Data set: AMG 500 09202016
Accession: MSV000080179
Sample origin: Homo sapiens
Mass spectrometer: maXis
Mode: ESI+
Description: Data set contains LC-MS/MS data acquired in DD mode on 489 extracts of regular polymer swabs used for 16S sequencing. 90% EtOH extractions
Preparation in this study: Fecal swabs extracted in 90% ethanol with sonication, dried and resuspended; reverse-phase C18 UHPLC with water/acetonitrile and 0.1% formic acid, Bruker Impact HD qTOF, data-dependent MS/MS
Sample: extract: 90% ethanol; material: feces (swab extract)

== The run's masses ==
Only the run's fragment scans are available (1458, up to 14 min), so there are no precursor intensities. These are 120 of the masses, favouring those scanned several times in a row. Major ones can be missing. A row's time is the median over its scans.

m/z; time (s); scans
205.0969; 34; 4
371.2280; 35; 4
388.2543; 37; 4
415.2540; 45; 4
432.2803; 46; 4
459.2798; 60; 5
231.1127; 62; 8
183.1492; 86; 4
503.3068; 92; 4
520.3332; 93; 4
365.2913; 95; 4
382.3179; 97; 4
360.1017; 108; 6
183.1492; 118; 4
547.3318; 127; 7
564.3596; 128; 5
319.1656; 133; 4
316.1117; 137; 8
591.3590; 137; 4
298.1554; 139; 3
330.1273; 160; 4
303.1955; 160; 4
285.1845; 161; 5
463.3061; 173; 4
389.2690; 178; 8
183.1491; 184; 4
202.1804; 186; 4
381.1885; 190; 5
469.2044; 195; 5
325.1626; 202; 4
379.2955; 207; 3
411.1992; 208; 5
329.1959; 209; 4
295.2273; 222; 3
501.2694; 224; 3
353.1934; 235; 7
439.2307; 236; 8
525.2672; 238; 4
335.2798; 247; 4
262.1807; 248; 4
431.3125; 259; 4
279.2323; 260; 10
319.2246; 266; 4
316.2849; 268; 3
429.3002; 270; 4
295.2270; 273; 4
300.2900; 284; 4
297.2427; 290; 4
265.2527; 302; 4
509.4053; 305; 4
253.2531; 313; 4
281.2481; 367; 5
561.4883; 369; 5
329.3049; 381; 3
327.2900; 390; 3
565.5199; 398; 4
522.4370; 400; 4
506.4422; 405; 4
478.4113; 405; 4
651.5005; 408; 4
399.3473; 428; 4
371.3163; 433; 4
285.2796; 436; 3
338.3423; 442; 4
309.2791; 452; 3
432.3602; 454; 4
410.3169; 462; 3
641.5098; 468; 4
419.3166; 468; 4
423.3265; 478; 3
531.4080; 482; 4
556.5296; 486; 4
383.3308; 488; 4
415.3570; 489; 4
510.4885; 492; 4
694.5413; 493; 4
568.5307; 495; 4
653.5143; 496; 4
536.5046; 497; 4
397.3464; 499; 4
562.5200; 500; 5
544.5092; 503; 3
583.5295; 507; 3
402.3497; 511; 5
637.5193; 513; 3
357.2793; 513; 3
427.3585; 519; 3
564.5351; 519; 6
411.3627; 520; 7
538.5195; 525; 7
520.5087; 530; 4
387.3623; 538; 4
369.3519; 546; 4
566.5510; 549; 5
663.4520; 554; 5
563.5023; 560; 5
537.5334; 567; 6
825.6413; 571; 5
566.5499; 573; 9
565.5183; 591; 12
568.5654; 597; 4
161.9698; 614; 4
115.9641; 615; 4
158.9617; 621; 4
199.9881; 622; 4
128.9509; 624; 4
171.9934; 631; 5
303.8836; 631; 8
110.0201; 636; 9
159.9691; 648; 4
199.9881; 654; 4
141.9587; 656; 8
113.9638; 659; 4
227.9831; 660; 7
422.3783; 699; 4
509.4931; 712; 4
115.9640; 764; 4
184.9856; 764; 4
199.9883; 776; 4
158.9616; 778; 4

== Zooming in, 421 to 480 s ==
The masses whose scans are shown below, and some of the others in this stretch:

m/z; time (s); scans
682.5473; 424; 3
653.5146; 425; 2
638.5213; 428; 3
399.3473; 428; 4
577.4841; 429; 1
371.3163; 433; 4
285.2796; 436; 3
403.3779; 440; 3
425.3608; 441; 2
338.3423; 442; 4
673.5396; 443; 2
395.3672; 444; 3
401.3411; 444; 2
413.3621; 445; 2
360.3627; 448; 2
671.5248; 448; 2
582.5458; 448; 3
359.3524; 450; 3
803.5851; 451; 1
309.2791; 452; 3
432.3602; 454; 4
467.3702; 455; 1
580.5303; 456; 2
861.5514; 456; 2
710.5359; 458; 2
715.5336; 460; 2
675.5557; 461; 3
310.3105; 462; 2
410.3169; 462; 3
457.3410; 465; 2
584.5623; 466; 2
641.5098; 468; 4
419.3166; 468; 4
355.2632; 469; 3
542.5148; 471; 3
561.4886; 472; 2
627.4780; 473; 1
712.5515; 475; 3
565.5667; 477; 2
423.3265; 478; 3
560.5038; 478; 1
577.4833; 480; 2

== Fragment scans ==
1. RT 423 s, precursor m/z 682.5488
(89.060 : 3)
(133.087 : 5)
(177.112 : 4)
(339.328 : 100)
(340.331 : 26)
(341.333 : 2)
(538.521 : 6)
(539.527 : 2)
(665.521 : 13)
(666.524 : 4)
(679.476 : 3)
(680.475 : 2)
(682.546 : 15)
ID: C36H76NO10+; most likely C36H72O10 as [M+NH4]+. No structure assigned.

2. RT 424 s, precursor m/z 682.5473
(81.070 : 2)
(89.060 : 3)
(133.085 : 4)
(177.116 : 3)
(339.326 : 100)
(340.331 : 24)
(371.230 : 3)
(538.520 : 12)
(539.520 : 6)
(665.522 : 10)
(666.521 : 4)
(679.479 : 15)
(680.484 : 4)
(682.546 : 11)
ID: C36H76NO10+; most likely C36H72O10 as [M+NH4]+. No structure assigned.
Fragment ions: m/z 339.326 C22H43O2+; m/z 538.520 C34H68NO3+; m/z 665.522 C36H73O10+ loss of NH3; m/z 682.546 C36H76NO10+ precursor
Ranked candidates for C36H72O10 [M+NH4]+: CCCCCCCCCCCCCCCCCCCC(=O)OCCOCCOCCOCCOCCOCCOCCOCCO (in silico): 18%; CCCCCCCCC=CCCCCCCCCOCCOCCOCCOCCOCCOCCOCCOCCOCCO: 5%; not listed: 77%

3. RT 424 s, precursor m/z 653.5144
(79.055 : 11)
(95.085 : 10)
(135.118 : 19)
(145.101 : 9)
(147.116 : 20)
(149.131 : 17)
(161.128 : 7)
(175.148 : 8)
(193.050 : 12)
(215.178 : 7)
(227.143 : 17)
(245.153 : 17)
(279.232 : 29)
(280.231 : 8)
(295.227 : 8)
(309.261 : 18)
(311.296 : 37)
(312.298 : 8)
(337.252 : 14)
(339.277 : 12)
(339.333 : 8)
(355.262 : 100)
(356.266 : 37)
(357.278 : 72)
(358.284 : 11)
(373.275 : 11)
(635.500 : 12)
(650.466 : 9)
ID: C42H69O5+; most likely C42H68O5 as [M+H]+. No structure assigned.
Fragment ions: m/z 79.055 C6H7+; m/z 95.085 C7H11+; m/z 135.118 C10H15+; m/z 145.101 C11H13+; m/z 175.148 C13H19+; m/z 193.050 C10H9O4+; m/z 227.143 C16H19O+; m/z 245.153 C16H21O2+; m/z 279.232 C18H31O2+; m/z 295.227 C18H31O3+; m/z 311.296 C20H39O2+; m/z 337.252 C24H33O+; m/z 355.262 C24H35O2+; m/z 357.278 C24H37O2+; m/z 373.275 C24H37O3+
Ranked candidates for C42H68O5 [M+H]+: CCCCCC=CCC=CCC=CCCCCC(=O)OC1CCC2(C)C(CCC3C2CC(O)C2(C)C(C(C)CCC(=O)O)CCC32)C1 (in silico): 16%; not listed: 84%

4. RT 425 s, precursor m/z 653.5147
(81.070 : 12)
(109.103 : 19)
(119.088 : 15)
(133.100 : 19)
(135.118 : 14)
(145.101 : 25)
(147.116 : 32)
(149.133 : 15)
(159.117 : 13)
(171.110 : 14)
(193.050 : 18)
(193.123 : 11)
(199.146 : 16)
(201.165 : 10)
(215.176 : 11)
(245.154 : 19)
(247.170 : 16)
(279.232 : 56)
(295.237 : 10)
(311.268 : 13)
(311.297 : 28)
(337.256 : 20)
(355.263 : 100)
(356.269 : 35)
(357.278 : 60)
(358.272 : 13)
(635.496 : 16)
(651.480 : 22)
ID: C42H69O5+; most likely C42H68O5 as [M+H]+. No structure assigned.
Fragment ions: m/z 81.070 C6H9+; m/z 145.101 C11H13+; m/z 147.116 C11H15+; m/z 149.133 C11H17+; m/z 159.117 C12H15+; m/z 193.050 C10H9O4+; m/z 193.123 C12H17O2+; m/z 245.154 C16H21O2+; m/z 247.170 C16H23O2+; m/z 279.232 C18H31O2+; m/z 355.263 C24H35O2+; m/z 357.278 C24H37O2+
Ranked candidates for C42H68O5 [M+H]+: CCCCCC=CCC=CCC=CCCCCC(=O)OC1CCC2(C)C(CCC3C2CC(O)C2(C)C(C(C)CCC(=O)O)CCC32)C1 (in silico): 16%; not listed: 84%

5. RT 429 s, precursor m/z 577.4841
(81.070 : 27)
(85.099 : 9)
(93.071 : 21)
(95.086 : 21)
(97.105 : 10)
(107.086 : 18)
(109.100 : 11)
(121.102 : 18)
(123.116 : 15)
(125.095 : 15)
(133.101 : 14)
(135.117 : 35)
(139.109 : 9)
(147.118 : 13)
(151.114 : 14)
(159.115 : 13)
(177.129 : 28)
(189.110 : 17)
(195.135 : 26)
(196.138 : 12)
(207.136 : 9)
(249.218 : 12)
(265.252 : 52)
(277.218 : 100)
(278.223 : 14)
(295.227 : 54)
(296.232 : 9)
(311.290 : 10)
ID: Ion formula probably C36H65O5+. This spectrum alone may not be enough to confirm it.

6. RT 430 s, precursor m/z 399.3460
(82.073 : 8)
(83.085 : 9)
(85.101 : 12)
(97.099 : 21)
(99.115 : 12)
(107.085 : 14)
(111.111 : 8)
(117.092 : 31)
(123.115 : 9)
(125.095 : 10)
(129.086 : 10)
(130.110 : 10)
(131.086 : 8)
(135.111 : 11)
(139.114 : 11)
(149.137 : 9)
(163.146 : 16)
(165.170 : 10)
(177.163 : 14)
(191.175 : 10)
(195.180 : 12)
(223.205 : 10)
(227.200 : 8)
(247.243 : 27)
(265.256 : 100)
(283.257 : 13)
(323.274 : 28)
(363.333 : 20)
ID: Ion formula C24H47O4+; adduct and structure open. A better scan would help confirm this. Much of the strong signal is not assigned to this ion.

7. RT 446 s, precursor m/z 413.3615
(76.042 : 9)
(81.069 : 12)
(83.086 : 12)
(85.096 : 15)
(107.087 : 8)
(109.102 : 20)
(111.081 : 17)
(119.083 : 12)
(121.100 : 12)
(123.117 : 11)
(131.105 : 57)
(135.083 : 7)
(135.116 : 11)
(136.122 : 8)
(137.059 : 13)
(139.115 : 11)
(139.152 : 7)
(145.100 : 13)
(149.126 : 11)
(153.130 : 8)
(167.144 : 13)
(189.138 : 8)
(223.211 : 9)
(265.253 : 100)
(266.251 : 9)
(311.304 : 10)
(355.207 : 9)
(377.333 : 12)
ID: Ion formula probably C25H49O4+.
Fragment ions: m/z 83.086 C6H11+; m/z 111.081 C7H11O+; m/z 123.117 C9H15+; m/z 135.116 C10H15+; m/z 137.059 C8H9O2+; m/z 167.144 C11H19O+; m/z 265.253 C18H33O+

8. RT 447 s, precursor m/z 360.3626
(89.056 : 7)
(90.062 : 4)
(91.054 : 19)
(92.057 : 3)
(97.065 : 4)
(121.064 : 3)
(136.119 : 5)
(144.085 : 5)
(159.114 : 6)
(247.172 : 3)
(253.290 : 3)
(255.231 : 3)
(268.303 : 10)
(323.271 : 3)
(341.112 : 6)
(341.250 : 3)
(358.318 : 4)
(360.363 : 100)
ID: Likely Cetalkonium, CCCCCCCCCCCCCCCC[N+](C)(C)Cc1ccccc1 or a close isomer (C25H46N, [M]+).

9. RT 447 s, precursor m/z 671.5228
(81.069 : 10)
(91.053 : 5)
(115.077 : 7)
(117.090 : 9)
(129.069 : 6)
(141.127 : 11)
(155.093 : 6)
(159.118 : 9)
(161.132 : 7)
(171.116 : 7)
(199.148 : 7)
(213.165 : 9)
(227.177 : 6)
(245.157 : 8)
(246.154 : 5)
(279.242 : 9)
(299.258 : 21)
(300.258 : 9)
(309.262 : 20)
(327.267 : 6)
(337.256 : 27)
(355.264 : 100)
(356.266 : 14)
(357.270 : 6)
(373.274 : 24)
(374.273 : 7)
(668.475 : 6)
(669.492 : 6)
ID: Fragments with one fitting formula: 171.116 C13H15+. No formula scored well. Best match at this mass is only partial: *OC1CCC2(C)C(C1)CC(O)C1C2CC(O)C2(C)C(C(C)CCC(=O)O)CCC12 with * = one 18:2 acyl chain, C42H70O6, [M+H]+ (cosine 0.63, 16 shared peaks).

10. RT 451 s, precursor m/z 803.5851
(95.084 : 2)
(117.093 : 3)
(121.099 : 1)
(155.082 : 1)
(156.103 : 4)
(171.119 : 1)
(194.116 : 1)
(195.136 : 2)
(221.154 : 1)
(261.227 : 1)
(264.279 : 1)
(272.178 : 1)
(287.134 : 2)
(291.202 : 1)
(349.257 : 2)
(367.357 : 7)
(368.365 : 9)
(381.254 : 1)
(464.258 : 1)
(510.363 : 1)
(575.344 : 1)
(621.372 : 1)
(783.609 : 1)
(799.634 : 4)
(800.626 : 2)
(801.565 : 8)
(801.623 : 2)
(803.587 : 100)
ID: Fragments with one fitting formula: 155.082 C7H11N2O2+. No formula scored well. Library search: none.

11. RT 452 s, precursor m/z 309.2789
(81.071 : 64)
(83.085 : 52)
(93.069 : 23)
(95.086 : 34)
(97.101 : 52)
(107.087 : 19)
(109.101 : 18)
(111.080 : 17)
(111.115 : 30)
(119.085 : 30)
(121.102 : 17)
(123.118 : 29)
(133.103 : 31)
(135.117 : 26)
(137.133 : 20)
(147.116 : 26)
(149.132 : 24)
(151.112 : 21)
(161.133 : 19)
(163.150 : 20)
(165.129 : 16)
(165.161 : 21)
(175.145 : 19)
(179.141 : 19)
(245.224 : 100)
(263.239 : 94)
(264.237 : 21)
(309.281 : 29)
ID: Ion formula C20H37O2+; adduct and structure open. Class: Fatty Acyls. A better scan would help confirm this.
Fragment ions: m/z 81.071 C6H9+; m/z 83.085 C6H11+; m/z 93.069 C7H9+; m/z 95.086 C7H11+; m/z 97.101 C7H13+; m/z 109.101 C8H13+; m/z 111.080 C7H11O+; m/z 119.085 C9H11+; m/z 121.102 C9H13+; m/z 123.118 C9H15+; m/z 135.117 C10H15+; m/z 137.133 C10H17+; m/z 147.116 C11H15+; m/z 149.132 C11H17+; m/z 151.112 C10H15O+; m/z 161.133 C12H17+; m/z 309.281 C20H37O2+ precursor

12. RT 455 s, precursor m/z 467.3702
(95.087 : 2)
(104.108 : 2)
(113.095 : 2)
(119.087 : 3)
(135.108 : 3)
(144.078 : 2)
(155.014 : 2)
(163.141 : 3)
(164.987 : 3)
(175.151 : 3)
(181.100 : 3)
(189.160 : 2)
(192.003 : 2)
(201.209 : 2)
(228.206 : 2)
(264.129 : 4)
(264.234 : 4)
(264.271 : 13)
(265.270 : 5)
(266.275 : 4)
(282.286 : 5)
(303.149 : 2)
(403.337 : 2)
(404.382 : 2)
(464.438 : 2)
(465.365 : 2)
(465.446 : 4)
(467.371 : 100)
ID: Ion formula probably C26H52NaO5+. This ion alone may not settle the call.

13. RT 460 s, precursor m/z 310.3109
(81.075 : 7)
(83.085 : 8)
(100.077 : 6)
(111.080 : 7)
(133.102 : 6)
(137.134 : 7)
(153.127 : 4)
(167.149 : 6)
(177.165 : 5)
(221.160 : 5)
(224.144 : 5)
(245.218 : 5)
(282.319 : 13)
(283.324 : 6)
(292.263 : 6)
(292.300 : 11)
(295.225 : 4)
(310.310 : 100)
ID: Ion formula probably C20H40NO+.

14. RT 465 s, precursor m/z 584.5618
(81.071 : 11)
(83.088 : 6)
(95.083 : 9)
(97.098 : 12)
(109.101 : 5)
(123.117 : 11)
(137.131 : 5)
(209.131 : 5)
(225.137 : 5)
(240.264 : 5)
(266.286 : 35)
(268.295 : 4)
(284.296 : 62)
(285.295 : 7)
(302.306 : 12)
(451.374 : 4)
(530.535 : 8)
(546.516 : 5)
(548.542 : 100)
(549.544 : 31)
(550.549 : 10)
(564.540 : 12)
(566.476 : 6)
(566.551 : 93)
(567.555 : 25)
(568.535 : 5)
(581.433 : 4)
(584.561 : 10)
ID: Tentatively the lipid Cer 36:0;O3 (C36H73NO4, [M+H]+).
Fragment ions: m/z 109.101 C8H13+; m/z 123.117 C9H15+; m/z 284.296 C18H38NO+; m/z 302.306 C18H40NO2+; m/z 548.542 C36H70NO2+ loss of 2 H2O; m/z 566.551 C36H72NO3+ loss of H2O; m/z 584.561 C36H74NO4+ precursor

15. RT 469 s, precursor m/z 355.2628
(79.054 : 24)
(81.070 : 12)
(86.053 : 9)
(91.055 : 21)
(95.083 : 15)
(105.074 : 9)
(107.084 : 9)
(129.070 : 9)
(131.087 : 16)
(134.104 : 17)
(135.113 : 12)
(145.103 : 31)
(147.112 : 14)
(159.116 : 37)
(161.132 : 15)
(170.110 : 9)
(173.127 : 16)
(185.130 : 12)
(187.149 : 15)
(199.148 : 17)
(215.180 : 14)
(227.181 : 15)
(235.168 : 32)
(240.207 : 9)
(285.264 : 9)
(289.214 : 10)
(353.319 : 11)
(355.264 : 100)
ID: Ion formula C24H35O2+; adduct and structure open.

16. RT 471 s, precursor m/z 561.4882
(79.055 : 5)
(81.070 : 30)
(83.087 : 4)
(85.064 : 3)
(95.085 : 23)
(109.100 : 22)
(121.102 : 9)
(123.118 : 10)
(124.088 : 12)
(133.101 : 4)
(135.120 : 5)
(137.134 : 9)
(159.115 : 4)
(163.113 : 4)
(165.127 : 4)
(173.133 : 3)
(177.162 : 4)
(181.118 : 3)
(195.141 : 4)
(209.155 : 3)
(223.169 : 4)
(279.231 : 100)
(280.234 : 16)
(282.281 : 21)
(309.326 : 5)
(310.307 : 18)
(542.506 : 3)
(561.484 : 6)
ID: Ion formula probably C36H65O4+.
Fragment ions: m/z 79.055 C6H7+; m/z 81.070 C6H9+; m/z 95.085 C7H11+; m/z 121.102 C9H13+; m/z 123.118 C9H15+; m/z 133.101 C10H13+; m/z 137.134 C10H17+; m/z 279.231 C18H31O2+; m/z 561.484 C36H65O4+ precursor

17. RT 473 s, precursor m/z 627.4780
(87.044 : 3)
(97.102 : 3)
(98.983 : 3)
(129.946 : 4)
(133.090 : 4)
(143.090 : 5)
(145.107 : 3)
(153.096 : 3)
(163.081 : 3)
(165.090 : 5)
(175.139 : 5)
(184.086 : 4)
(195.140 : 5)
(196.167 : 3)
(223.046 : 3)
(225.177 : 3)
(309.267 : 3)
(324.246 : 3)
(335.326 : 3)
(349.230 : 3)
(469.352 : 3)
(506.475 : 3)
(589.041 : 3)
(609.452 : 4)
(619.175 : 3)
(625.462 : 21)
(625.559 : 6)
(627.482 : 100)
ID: Fragments with one fitting formula: 97.102 C7H13+, 87.044 C4H7O2+. No formula scored well. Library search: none.

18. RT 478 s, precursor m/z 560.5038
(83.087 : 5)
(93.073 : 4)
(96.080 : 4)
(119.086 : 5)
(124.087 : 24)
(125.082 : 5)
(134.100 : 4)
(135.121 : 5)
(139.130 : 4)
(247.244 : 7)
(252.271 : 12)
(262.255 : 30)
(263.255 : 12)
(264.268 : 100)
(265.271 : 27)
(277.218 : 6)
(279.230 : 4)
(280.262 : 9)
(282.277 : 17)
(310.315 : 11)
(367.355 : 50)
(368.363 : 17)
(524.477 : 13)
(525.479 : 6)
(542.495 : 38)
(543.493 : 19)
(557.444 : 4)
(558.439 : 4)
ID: Ion formula C36H66NO3+; adduct and structure open.

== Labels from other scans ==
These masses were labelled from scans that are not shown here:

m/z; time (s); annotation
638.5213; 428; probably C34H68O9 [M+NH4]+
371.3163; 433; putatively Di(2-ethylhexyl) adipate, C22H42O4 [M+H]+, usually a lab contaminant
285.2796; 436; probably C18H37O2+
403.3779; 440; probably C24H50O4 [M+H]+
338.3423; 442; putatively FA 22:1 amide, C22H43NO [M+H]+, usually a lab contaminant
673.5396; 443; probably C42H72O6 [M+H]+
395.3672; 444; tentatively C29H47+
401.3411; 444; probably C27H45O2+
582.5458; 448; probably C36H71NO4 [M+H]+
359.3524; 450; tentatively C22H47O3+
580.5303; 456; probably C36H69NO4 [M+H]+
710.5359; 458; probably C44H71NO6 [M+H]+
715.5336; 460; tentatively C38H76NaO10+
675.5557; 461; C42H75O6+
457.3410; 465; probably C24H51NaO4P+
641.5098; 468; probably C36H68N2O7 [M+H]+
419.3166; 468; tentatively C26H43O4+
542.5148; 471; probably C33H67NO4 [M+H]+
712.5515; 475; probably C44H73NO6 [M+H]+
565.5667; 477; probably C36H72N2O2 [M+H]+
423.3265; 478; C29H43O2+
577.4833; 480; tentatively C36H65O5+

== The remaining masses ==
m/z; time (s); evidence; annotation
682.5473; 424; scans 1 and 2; probably C36H72O10 [M+NH4]+
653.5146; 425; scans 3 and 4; probably C42H68O5 [M+H]+
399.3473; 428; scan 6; probably C24H47O4+ (the spectrum may be mixed)
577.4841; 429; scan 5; tentatively C36H65O5+
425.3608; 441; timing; probably [M+Na]+ of the molecule that gives 403.3779 (C24H50O4)
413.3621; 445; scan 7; tentatively C25H49O4+
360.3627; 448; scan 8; likely Cetalkonium or an isomer, C25H46N [M]+, usually a lab contaminant
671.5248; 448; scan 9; unassigned
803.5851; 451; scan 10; unassigned
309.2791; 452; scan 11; probably C20H37O2+
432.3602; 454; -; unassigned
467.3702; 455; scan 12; tentatively C26H52NaO5+
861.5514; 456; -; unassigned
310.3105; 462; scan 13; tentatively C20H40NO+
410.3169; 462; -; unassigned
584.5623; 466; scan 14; tentatively Cer 36:0;O3, C36H73NO4 [M+H]+
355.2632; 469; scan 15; probably C24H35O2+
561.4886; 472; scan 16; tentatively C36H65O4+
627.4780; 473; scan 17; unassigned
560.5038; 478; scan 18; probably C36H66NO3+

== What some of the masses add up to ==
- At 440 s, 2 masses probably come from one molecule, C24H50O4: 403.3779 [M+H]+ and 425.3608 [M+Na]+.